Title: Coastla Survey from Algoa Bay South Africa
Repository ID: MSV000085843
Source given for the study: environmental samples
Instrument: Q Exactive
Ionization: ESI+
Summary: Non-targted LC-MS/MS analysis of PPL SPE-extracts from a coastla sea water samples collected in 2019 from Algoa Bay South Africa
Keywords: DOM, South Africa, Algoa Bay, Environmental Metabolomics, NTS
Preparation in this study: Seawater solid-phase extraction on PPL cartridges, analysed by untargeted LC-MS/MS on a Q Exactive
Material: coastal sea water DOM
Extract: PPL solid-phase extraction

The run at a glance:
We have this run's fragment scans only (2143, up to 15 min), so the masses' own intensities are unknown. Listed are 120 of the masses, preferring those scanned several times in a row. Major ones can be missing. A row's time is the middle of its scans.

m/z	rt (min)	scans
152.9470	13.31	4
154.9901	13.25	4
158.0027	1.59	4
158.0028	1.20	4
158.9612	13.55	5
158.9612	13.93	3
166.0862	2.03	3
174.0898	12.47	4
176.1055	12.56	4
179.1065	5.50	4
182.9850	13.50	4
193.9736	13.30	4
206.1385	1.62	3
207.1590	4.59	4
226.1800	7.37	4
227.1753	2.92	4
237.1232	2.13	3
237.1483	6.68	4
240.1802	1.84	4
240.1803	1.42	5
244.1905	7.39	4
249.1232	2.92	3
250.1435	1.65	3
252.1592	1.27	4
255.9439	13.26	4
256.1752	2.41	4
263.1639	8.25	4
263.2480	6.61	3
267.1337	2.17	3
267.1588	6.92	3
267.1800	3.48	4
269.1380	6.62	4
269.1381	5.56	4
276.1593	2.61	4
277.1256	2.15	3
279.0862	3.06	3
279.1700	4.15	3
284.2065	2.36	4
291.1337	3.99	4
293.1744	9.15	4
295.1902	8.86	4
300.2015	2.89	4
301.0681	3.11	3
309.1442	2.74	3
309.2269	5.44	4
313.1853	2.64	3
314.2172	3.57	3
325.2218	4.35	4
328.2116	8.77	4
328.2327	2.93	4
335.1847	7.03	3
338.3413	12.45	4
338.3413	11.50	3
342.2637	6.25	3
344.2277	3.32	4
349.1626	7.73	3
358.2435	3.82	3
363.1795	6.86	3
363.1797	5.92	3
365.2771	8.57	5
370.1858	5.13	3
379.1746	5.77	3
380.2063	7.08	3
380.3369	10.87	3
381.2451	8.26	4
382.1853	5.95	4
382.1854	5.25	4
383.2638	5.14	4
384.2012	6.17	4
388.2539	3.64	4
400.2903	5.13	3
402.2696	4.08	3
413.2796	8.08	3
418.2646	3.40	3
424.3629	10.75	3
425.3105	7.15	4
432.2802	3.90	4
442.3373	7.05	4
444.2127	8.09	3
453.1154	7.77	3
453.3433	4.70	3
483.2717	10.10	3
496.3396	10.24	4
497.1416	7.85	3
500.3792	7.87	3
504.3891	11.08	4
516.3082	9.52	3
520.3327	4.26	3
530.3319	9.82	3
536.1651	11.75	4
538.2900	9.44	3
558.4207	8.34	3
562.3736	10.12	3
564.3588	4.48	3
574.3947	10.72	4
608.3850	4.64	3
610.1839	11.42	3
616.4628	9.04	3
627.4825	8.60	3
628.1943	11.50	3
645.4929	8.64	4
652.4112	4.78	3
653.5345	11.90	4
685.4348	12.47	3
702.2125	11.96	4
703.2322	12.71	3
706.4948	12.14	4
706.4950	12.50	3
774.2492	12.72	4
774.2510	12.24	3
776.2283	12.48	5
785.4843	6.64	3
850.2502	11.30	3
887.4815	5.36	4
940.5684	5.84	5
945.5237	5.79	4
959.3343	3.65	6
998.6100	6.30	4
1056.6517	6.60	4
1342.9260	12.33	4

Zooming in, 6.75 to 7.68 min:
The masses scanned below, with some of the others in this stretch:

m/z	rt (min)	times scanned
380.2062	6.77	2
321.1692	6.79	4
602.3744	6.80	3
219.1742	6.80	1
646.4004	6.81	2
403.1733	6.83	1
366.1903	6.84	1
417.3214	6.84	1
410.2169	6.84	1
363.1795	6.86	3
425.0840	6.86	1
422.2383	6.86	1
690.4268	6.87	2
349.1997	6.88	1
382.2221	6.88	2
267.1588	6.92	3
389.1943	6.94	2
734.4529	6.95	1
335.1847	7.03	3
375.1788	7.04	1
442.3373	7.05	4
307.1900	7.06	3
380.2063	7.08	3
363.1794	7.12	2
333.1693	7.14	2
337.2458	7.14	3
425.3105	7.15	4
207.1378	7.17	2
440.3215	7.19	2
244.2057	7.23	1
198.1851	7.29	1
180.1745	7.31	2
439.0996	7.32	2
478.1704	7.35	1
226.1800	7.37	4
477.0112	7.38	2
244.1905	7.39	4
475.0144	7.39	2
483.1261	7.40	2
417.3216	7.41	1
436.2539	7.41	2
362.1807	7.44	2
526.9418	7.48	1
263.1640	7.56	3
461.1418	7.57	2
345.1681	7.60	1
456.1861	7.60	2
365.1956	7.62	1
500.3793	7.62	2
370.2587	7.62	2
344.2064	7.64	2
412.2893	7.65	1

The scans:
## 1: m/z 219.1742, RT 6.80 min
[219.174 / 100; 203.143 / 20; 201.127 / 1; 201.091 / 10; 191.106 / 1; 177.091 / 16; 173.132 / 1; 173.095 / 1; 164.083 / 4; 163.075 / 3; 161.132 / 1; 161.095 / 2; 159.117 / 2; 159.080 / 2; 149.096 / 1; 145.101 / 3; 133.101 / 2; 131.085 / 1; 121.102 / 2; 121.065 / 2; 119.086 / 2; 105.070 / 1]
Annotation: Composition C15H23O+; not identified further.

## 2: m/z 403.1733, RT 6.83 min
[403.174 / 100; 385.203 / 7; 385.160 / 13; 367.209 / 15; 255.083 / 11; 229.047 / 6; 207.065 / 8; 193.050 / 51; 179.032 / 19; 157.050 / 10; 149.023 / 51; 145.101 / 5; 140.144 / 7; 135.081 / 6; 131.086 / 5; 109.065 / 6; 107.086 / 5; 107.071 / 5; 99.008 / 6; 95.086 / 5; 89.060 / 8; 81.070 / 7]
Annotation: Ion C20H28NaO7+, likely [M+Na]+ of C20H28O7; structure open. A better scan would help confirm this.
Peaks:
- 81.070 C6H9+
- 89.060 C4H9O2+
- 95.086 C7H11+
- 99.008 C4H3O3+
- 107.071 C4H11O3+
- 107.086 C8H11+
- 109.065 C7H9O+
- 131.086 C10H11+
- 135.081 C9H11O+
- 145.101 C11H13+
- 149.023 C8H5O3+
- 157.050 C7H9O4+
- 179.032 C7H8NaO4+
- 193.050 C10H9O4+
- 207.065 C11H11O4+
- 229.047 C11H10NaO4+
- 403.174 C20H28NaO7+ precursor

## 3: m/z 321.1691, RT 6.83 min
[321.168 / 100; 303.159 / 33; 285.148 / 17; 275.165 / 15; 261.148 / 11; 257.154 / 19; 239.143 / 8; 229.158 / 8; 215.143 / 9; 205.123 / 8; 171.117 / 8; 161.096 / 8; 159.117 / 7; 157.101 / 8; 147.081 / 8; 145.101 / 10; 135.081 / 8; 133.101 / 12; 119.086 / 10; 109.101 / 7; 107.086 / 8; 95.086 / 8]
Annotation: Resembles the [M+H]+ spectrum of Burrodin (C=C1C(=O)OC2CC(C)C3C(O)CC(=O)C3(C)CC12, m/z 265.1434); the precursor differs by +C3H4O. Likely C18H24O5, observed as [M+H]+. The scaffold is a hypothesis.
Peaks:
- 95.086 C7H11+
- 107.086 C8H11+
- 109.101 C8H13+
- 119.086 C9H11+
- 133.101 C10H13+
- 135.081 C9H11O+
- 145.101 C11H13+
- 157.101 C12H13+
- 159.117 C12H15+
- 161.096 C11H13O+
- 205.123 C13H17O2+
- 215.143 C15H19O+
- 239.143 C17H19O+
- 257.154 C17H21O2+
- 275.165 C17H23O3+
- 285.148 C18H21O3+
- 303.159 C18H23O4+
- 321.168 C18H25O5+ precursor

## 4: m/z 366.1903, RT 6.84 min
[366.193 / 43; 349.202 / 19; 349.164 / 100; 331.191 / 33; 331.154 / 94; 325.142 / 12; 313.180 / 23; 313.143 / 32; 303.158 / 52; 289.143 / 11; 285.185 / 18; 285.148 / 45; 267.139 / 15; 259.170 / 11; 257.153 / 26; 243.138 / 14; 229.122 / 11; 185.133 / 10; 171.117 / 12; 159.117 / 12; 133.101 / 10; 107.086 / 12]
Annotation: Ion C19H28NO6+, likely [M+NH4]+ of C19H24O6; structure open.

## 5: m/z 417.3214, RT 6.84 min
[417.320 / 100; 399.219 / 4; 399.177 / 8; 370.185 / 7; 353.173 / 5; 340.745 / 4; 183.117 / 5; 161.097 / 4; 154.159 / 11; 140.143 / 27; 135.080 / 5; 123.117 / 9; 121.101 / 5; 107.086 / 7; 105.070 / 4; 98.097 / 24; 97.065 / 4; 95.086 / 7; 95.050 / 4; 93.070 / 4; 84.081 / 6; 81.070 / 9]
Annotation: Fragments with one fitting formula: 154.159 C10H20N+, 140.143 C9H18N+, 123.117 C9H15+, 121.101 C9H13+, 107.086 C8H11+, 105.070 C8H9+, 98.097 C6H12N+, 97.065 C6H9O+, 95.086 C7H11+, 95.050 C6H7O+, 93.070 C7H9+, 84.081 C5H10N+, 81.070 C6H9+. Possible markers: 84.081 (lysine or pipecolate immonium). Tentative formulas, best first: C24H41N4O2+ 0.13. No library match.

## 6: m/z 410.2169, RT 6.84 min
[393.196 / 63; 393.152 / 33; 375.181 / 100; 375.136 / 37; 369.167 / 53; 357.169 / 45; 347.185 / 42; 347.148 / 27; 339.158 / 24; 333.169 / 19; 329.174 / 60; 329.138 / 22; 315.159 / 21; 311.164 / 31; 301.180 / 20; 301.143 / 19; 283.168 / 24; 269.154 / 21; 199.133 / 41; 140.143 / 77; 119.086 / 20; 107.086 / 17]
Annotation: Composition C21H32NO7+; not identified further. A better scan would help confirm this.
Peaks:
- 107.086 C8H11+
- 119.086 C9H11+
- 199.133 C11H19O3+
- 269.154 C18H21O2+
- 301.180 C19H25O3+
- 311.164 C20H23O3+
- 315.159 C19H23O4+
- 329.174 C20H25O4+
- 347.185 C20H27O5+
- 357.169 C21H25O5+
- 375.181 C21H27O6+

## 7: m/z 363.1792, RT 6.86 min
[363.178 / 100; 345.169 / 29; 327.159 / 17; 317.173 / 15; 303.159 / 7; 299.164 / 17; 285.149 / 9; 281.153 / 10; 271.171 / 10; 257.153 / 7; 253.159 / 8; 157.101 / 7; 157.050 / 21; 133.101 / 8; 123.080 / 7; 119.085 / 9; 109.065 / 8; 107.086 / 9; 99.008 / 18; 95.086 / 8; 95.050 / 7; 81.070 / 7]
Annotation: Mass differences fit H2O to 345.169, 2 H2O to 327.159, C2H4O2 to 303.159, CH2O2 + H2O to 299.164. Fragments with one fitting formula: 157.101 C12H13+, 133.101 C10H13+, 123.080 C8H11O+, 119.085 C9H11+, 109.065 C7H9O+, 107.086 C8H11+, 99.008 C4H3O3+, 95.086 C7H11+, 95.050 C6H7O+, 81.070 C6H9+. No confident formula. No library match.

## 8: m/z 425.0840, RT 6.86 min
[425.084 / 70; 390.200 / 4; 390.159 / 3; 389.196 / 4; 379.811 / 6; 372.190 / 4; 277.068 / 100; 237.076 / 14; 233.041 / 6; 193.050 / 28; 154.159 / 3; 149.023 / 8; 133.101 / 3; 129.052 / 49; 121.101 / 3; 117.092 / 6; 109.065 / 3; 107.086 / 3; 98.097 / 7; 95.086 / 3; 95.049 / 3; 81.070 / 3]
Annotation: Tentatively O=C(O)c1ccccc1C(=O)OCCOCCOC(=O)c1ccccc1C(=O)O or a related isomer (C20H18O9, [M+Na]+).
Possible structures for C20H18O9 [M+Na]+ (probability):
- O=C(O)c1ccccc1C(=O)OCCOCCOC(=O)c1ccccc1C(=O)O, p=0.26
- O=C(O)c1ccc(C(=O)OCCOC(=O)c2ccc(C(=O)OCCO)cc2)cc1, p=0.06
- none of these, p=0.68
Peaks:
- 129.052 C4H10NaO3+
- 149.023 C8H5O3+
- 193.050 C10H9O4+
- 237.076 C12H13O5+
- 277.068 C12H14NaO6+
- 425.084 C20H18NaO9+ precursor

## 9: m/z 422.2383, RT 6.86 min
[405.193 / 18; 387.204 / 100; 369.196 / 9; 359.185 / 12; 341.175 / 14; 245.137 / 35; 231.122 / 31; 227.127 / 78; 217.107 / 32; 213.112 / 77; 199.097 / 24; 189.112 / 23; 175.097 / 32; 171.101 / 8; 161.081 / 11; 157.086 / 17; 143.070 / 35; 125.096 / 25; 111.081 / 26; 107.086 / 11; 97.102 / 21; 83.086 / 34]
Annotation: Ion formula probably C19H36NO9+.
Peaks:
- 83.086 C6H11+
- 97.102 C7H13+
- 107.086 C8H11+
- 111.081 C7H11O+
- 125.096 C8H13O+
- 143.070 C7H11O3+
- 157.086 C8H13O3+
- 161.081 C7H13O4+
- 171.101 C9H15O3+
- 175.097 C8H15O4+
- 189.112 C9H17O4+
- 199.097 C10H15O4+
- 217.107 C10H17O5+
- 387.204 C19H31O8+

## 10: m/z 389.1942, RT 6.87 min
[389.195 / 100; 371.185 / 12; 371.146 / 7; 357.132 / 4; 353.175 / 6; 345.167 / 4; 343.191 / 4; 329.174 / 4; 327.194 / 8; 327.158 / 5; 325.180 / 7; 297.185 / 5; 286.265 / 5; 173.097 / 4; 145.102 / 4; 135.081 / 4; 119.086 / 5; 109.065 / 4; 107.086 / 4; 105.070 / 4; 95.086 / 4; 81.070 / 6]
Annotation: Ion formula probably C22H29O6+. A better scan would help confirm this.
Possible structures for C22H28O6 [M+H]+ (probability):
- Quassin, COC1=CC(C)C2CC3OC(=O)CC4C(C)=C(OC)C(=O)C(C2(C)C1=O)C34C, p=0.28
- CC12CCC(=O)C=C1CCC1C2C(=O)CC2(C)C1CCC21OC(=O)C(O)C1O, p=0.06
- COC1=CC(C)C2CC3OC(=O)C=C4C(C)C5OCOC5C(C43C)C2(C)C1=O, p=0.05
- CC12C(=CC(=O)CC1C=O)CCC1C2C(=O)CC2(C)C1CCC2(O)C(=O)CO, p=0.04
- none of these, p=0.57
Peaks:
- 81.070 C6H9+
- 95.086 C7H11+
- 105.070 C8H9+
- 107.086 C8H11+
- 109.065 C7H9O+
- 119.086 C9H11+
- 135.081 C9H11O+
- 145.102 C11H13+
- 173.097 C12H13O+
- 297.185 C20H25O2+
- 325.180 C21H25O3+
- 343.191 C21H27O4+
- 353.175 C22H25O4+
- 389.195 C22H29O6+ precursor

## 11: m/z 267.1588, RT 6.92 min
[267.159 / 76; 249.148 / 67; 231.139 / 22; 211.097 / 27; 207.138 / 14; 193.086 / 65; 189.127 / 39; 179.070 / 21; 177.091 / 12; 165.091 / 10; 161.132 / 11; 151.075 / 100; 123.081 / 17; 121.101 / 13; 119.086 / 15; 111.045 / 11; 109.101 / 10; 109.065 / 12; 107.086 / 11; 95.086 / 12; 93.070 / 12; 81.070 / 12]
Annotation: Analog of Walleminone (C=C1CC(O)C(O)C(C)C(=O)CC2C1CC2(C)C); mass difference +13.9793, +O -H2. So [M+H]+ of C15H22O4. The formula is firmer than the structure.
Peaks:
- 81.070 C6H9+
- 93.070 C7H9+
- 95.086 C7H11+
- 107.086 C8H11+
- 109.065 C7H9O+
- 109.101 C8H13+
- 111.045 C6H7O2+
- 119.086 C9H11+
- 121.101 C9H13+
- 123.081 C8H11O+
- 151.075 C9H11O2+
- 161.132 C12H17+
- 165.091 C10H13O2+
- 177.091 C11H13O2+
- 179.070 C10H11O3+
- 189.127 C13H17O+
- 193.086 C11H13O3+
- 207.138 C13H19O2+
- 211.097 C11H15O4+
- 231.139 C15H19O2+
- 249.148 C15H21O3+
- 267.159 C15H23O4+ precursor

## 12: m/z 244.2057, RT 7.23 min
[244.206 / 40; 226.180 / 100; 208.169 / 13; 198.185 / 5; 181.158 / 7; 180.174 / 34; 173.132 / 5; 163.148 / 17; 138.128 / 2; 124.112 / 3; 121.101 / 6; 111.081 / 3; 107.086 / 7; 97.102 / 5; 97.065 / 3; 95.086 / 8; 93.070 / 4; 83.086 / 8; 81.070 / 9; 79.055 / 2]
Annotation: Fragments with one fitting formula: 121.101 C9H13+, 107.086 C8H11+, 97.102 C7H13+, 95.086 C7H11+, 83.086 C6H11+, 81.070 C6H9+. No confident formula. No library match.

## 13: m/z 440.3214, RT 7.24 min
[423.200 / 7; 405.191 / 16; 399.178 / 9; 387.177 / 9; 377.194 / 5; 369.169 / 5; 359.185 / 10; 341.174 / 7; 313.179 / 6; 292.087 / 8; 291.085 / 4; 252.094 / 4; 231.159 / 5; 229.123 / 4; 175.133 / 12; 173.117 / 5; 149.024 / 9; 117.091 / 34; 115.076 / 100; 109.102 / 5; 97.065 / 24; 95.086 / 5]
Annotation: Ion C21H46NO8+, likely [M+NH4]+ of C21H42O8; structure open. Class: Organooxygen compounds.
Peaks:
- 95.086 C7H11+
- 97.065 C6H9O+
- 109.102 C8H13+
- 115.076 C6H11O2+
- 117.091 C6H13O2+
- 149.024 C8H5O3+
- 173.117 C9H17O3+
- 175.133 C9H19O3+
- 229.123 C15H17O2+
- 231.159 C12H23O4+

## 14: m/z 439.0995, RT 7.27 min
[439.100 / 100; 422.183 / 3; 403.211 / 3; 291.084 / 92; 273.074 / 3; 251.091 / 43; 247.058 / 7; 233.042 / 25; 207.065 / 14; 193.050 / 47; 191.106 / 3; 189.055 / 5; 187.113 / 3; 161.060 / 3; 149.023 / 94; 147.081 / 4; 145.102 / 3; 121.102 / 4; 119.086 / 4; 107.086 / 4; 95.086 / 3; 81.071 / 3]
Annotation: Ion C21H20NaO9+, likely [M+Na]+ of C21H20O9; structure open.
Peaks:
- 119.086 C9H11+
- 121.102 C9H13+
- 149.023 C8H5O3+
- 189.055 C11H9O3+
- 193.050 C10H9O4+
- 207.065 C11H11O4+
- 233.042 C10H10NaO5+
- 247.058 C11H12NaO5+
- 251.091 C13H15O5+
- 291.084 C13H16NaO6+
- 439.100 C21H20NaO9+ precursor

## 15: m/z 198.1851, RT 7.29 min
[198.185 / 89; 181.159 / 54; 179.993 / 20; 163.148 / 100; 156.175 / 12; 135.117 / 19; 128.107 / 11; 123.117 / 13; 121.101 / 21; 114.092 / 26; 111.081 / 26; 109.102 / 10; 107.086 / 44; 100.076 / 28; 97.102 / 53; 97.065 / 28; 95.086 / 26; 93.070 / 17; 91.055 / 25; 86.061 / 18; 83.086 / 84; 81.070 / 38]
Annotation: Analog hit: 3-hydroxylauric acid | CCCCCCCCCC(O)CC(=O)O | [M+H-H2O]+ | delta -0.9840 | +HN -O. That gives C12H24NO+. Likely change: O replaced by NH (such as acid to amide). The scaffold is a hypothesis.
Peaks:
- 81.070 C6H9+
- 83.086 C6H11+
- 86.061 C4H8NO+
- 93.070 C7H9+
- 95.086 C7H11+
- 97.065 C6H9O+
- 97.102 C7H13+
- 100.076 C5H10NO+
- 107.086 C8H11+
- 109.102 C8H13+
- 111.081 C7H11O+
- 114.092 C6H12NO+
- 121.101 C9H13+
- 123.117 C9H15+
- 128.107 C7H14NO+
- 135.117 C10H15+
- 163.148 C12H19+
- 181.159 C12H21O+
- 198.185 C12H24NO+ precursor

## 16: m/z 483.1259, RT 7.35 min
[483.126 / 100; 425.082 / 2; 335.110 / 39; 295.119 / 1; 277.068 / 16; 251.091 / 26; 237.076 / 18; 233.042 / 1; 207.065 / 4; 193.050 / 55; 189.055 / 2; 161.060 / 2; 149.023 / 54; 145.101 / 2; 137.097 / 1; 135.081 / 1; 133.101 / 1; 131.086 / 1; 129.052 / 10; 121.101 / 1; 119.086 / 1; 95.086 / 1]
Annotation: Ion C23H24NaO10+, likely [M+Na]+ of C23H24O10; structure open.
Peaks:
- 129.052 C4H10NaO3+
- 149.023 C8H5O3+
- 189.055 C11H9O3+
- 193.050 C10H9O4+
- 207.065 C11H11O4+
- 237.076 C12H13O5+
- 251.091 C13H15O5+
- 277.068 C12H14NaO6+
- 335.110 C15H20NaO7+
- 483.126 C23H24NaO10+ precursor

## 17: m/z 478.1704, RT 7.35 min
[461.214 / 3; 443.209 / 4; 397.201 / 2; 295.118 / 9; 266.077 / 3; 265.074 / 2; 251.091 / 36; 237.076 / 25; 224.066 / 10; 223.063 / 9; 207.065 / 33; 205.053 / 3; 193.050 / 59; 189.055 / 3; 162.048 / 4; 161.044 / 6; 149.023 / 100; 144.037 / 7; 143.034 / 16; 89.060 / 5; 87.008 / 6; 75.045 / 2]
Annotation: Elutes with scan 16, and the two masses fit one molecule, C23H24O10, as [M+Na]+ there and [M+NH4]+ here. The ion is then C23H28NO10+.
Peaks:
- 87.008 C3H3O3+
- 89.060 C4H9O2+
- 143.034 C6H7O4+
- 149.023 C8H5O3+
- 161.044 C6H9O5+
- 193.050 C10H9O4+
- 207.065 C11H11O4+
- 237.076 C12H13O5+
- 251.091 C13H15O5+
- 295.118 C15H19O6+

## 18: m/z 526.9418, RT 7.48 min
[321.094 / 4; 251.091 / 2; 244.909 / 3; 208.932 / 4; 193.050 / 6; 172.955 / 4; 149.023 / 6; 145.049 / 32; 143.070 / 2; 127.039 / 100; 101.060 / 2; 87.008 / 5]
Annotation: Fragments with one fitting formula: 127.039 C6H7O3+, 87.008 C3H3O3+. No confident formula. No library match.

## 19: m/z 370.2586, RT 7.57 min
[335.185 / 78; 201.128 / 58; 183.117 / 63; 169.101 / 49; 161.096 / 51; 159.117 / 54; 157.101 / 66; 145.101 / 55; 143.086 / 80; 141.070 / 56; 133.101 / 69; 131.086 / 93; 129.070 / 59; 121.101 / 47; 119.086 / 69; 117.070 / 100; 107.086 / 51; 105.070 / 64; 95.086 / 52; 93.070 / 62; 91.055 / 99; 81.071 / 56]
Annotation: Composition C20H36NO5+; not identified further.
Peaks:
- 81.071 C6H9+
- 91.055 C7H7+
- 93.070 C7H9+
- 95.086 C7H11+
- 105.070 C8H9+
- 107.086 C8H11+
- 117.070 C9H9+
- 119.086 C9H11+
- 121.101 C9H13+
- 129.070 C10H9+
- 131.086 C10H11+
- 133.101 C10H13+
- 141.070 C11H9+
- 143.086 C11H11+
- 145.101 C11H13+
- 157.101 C12H13+
- 159.117 C12H15+
- 161.096 C11H13O+
- 183.117 C14H15+
- 201.128 C14H17O+

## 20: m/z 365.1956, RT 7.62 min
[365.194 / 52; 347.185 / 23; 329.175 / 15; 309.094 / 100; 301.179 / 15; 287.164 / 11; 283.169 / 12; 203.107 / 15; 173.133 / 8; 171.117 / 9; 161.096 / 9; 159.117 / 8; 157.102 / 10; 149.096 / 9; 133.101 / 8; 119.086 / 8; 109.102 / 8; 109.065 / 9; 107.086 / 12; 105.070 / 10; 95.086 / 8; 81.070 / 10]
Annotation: Mass differences fit 2 H2O to 329.175. Fragments with one fitting formula: 173.133 C13H17+, 171.117 C13H15+, 159.117 C12H15+, 157.102 C12H13+, 133.101 C10H13+, 119.086 C9H11+, 109.102 C8H13+, 109.065 C7H9O+, 107.086 C8H11+, 105.070 C8H9+, 95.086 C7H11+, 81.070 C6H9+. No confident formula. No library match.

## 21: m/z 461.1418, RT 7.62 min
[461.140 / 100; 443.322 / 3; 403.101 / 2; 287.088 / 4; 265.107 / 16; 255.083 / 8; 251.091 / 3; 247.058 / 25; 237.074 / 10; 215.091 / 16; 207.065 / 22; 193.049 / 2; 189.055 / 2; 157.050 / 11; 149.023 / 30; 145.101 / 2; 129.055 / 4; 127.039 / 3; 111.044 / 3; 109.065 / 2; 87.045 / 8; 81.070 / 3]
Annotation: Ion C21H26NaO10+, likely [M+Na]+ of C21H26O10; structure open.
Peaks:
- 81.070 C6H9+
- 87.045 C4H7O2+
- 109.065 C7H9O+
- 111.044 C6H7O2+
- 127.039 C6H7O3+
- 129.055 C6H9O3+
- 145.101 C11H13+
- 149.023 C8H5O3+
- 157.050 C7H9O4+
- 189.055 C11H9O3+
- 193.049 C10H9O4+
- 207.065 C11H11O4+
- 215.091 C10H15O5+
- 237.074 C10H14NaO5+
- 247.058 C11H12NaO5+
- 265.107 C14H17O5+
- 403.101 C18H20NaO9+
- 461.140 C21H26NaO10+ precursor

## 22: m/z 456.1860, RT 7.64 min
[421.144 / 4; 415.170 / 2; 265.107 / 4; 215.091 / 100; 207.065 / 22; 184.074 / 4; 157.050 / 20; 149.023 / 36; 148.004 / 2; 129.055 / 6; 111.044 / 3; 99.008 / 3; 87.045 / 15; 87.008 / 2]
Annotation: Elutes with scan 21, and the two masses fit one molecule, C21H26O10, as [M+Na]+ there and [M+NH4]+ here. So this ion is probably C21H30NO10+.
Peaks:
- 87.045 C4H7O2+
- 129.055 C6H9O3+
- 149.023 C8H5O3+
- 157.050 C7H9O4+
- 207.065 C11H11O4+
- 215.091 C10H15O5+
- 265.107 C14H17O5+

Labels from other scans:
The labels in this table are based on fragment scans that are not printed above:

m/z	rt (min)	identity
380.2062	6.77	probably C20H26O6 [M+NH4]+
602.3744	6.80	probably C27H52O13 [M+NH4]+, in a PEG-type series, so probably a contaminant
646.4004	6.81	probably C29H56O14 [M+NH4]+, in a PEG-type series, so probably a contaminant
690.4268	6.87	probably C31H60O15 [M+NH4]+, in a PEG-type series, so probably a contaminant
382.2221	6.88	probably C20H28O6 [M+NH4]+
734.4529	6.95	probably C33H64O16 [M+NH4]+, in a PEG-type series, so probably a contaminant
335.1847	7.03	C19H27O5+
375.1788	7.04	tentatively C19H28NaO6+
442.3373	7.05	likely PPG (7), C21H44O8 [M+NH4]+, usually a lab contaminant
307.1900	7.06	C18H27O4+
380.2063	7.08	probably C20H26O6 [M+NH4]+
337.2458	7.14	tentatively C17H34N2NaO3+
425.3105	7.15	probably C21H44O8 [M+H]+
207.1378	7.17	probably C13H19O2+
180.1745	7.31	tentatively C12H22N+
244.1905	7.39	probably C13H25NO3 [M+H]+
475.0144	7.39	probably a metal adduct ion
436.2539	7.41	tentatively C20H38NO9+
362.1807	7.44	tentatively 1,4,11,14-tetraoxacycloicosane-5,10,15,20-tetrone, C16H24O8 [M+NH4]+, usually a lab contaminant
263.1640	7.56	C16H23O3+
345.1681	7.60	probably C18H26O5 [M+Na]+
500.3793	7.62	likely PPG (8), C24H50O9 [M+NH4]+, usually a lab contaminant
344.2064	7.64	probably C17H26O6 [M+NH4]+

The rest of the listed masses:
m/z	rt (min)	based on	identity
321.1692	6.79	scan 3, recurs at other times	probably C18H24O5 [M+H]+ (perhaps background, or a peak's tail)
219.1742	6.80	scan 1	probably C15H23O+
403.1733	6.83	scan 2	probably C20H28O7 [M+Na]+
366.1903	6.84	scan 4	probably C19H24O6 [M+NH4]+
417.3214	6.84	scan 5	no label
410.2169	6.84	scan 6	probably C21H32NO7+
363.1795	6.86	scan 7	no label
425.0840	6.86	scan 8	tentatively O=C(O)c1ccccc1C(=O)OCCOCCOC(=O)c1ccccc1C(=O)O or an isomer, C20H18O9 [M+Na]+, usually a lab contaminant
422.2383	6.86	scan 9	tentatively C19H36NO9+
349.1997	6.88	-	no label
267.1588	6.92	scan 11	probably C15H22O4 [M+H]+
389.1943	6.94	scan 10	tentatively C22H29O6+
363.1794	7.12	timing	probably [M+H]+ of the molecule that gives 380.2063 (C20H26O6)
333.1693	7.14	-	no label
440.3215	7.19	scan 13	probably C21H42O8 [M+NH4]+
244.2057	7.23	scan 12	no label
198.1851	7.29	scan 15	C12H24NO+
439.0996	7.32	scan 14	probably C21H20O9 [M+Na]+
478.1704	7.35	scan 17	probably C23H24O10 [M+NH4]+
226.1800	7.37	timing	probably [M+H-H2O]+ of the molecule that gives 244.1905 (C13H25NO3)
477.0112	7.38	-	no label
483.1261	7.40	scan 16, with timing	probably [M+Na]+ of the molecule that gives 478.1704 (C23H24O10)
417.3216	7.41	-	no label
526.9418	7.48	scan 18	no label
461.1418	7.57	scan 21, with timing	probably [M+Na]+ of the molecule that gives 456.1861 (C21H26O10)
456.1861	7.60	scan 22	probably C21H26O10 [M+NH4]+
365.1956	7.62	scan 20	no label
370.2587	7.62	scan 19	C20H36NO5+
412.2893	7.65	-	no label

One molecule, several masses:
- At 7.08 min, 2 masses probably come from one molecule, C20H26O6: 380.2063 [M+NH4]+ and 363.1794 [M+H]+.
- At 7.35 min, 2 masses probably come from one molecule, C23H24O10: 478.1704 [M+NH4]+ and 483.1261 [M+Na]+.
- At 7.39 min, 2 masses probably come from one molecule, C13H25NO3: 244.1905 [M+H]+ and 226.1800 [M+H-H2O]+.
- At 7.60 min, 2 masses probably come from one molecule, C21H26O10: 456.1861 [M+NH4]+ and 461.1418 [M+Na]+.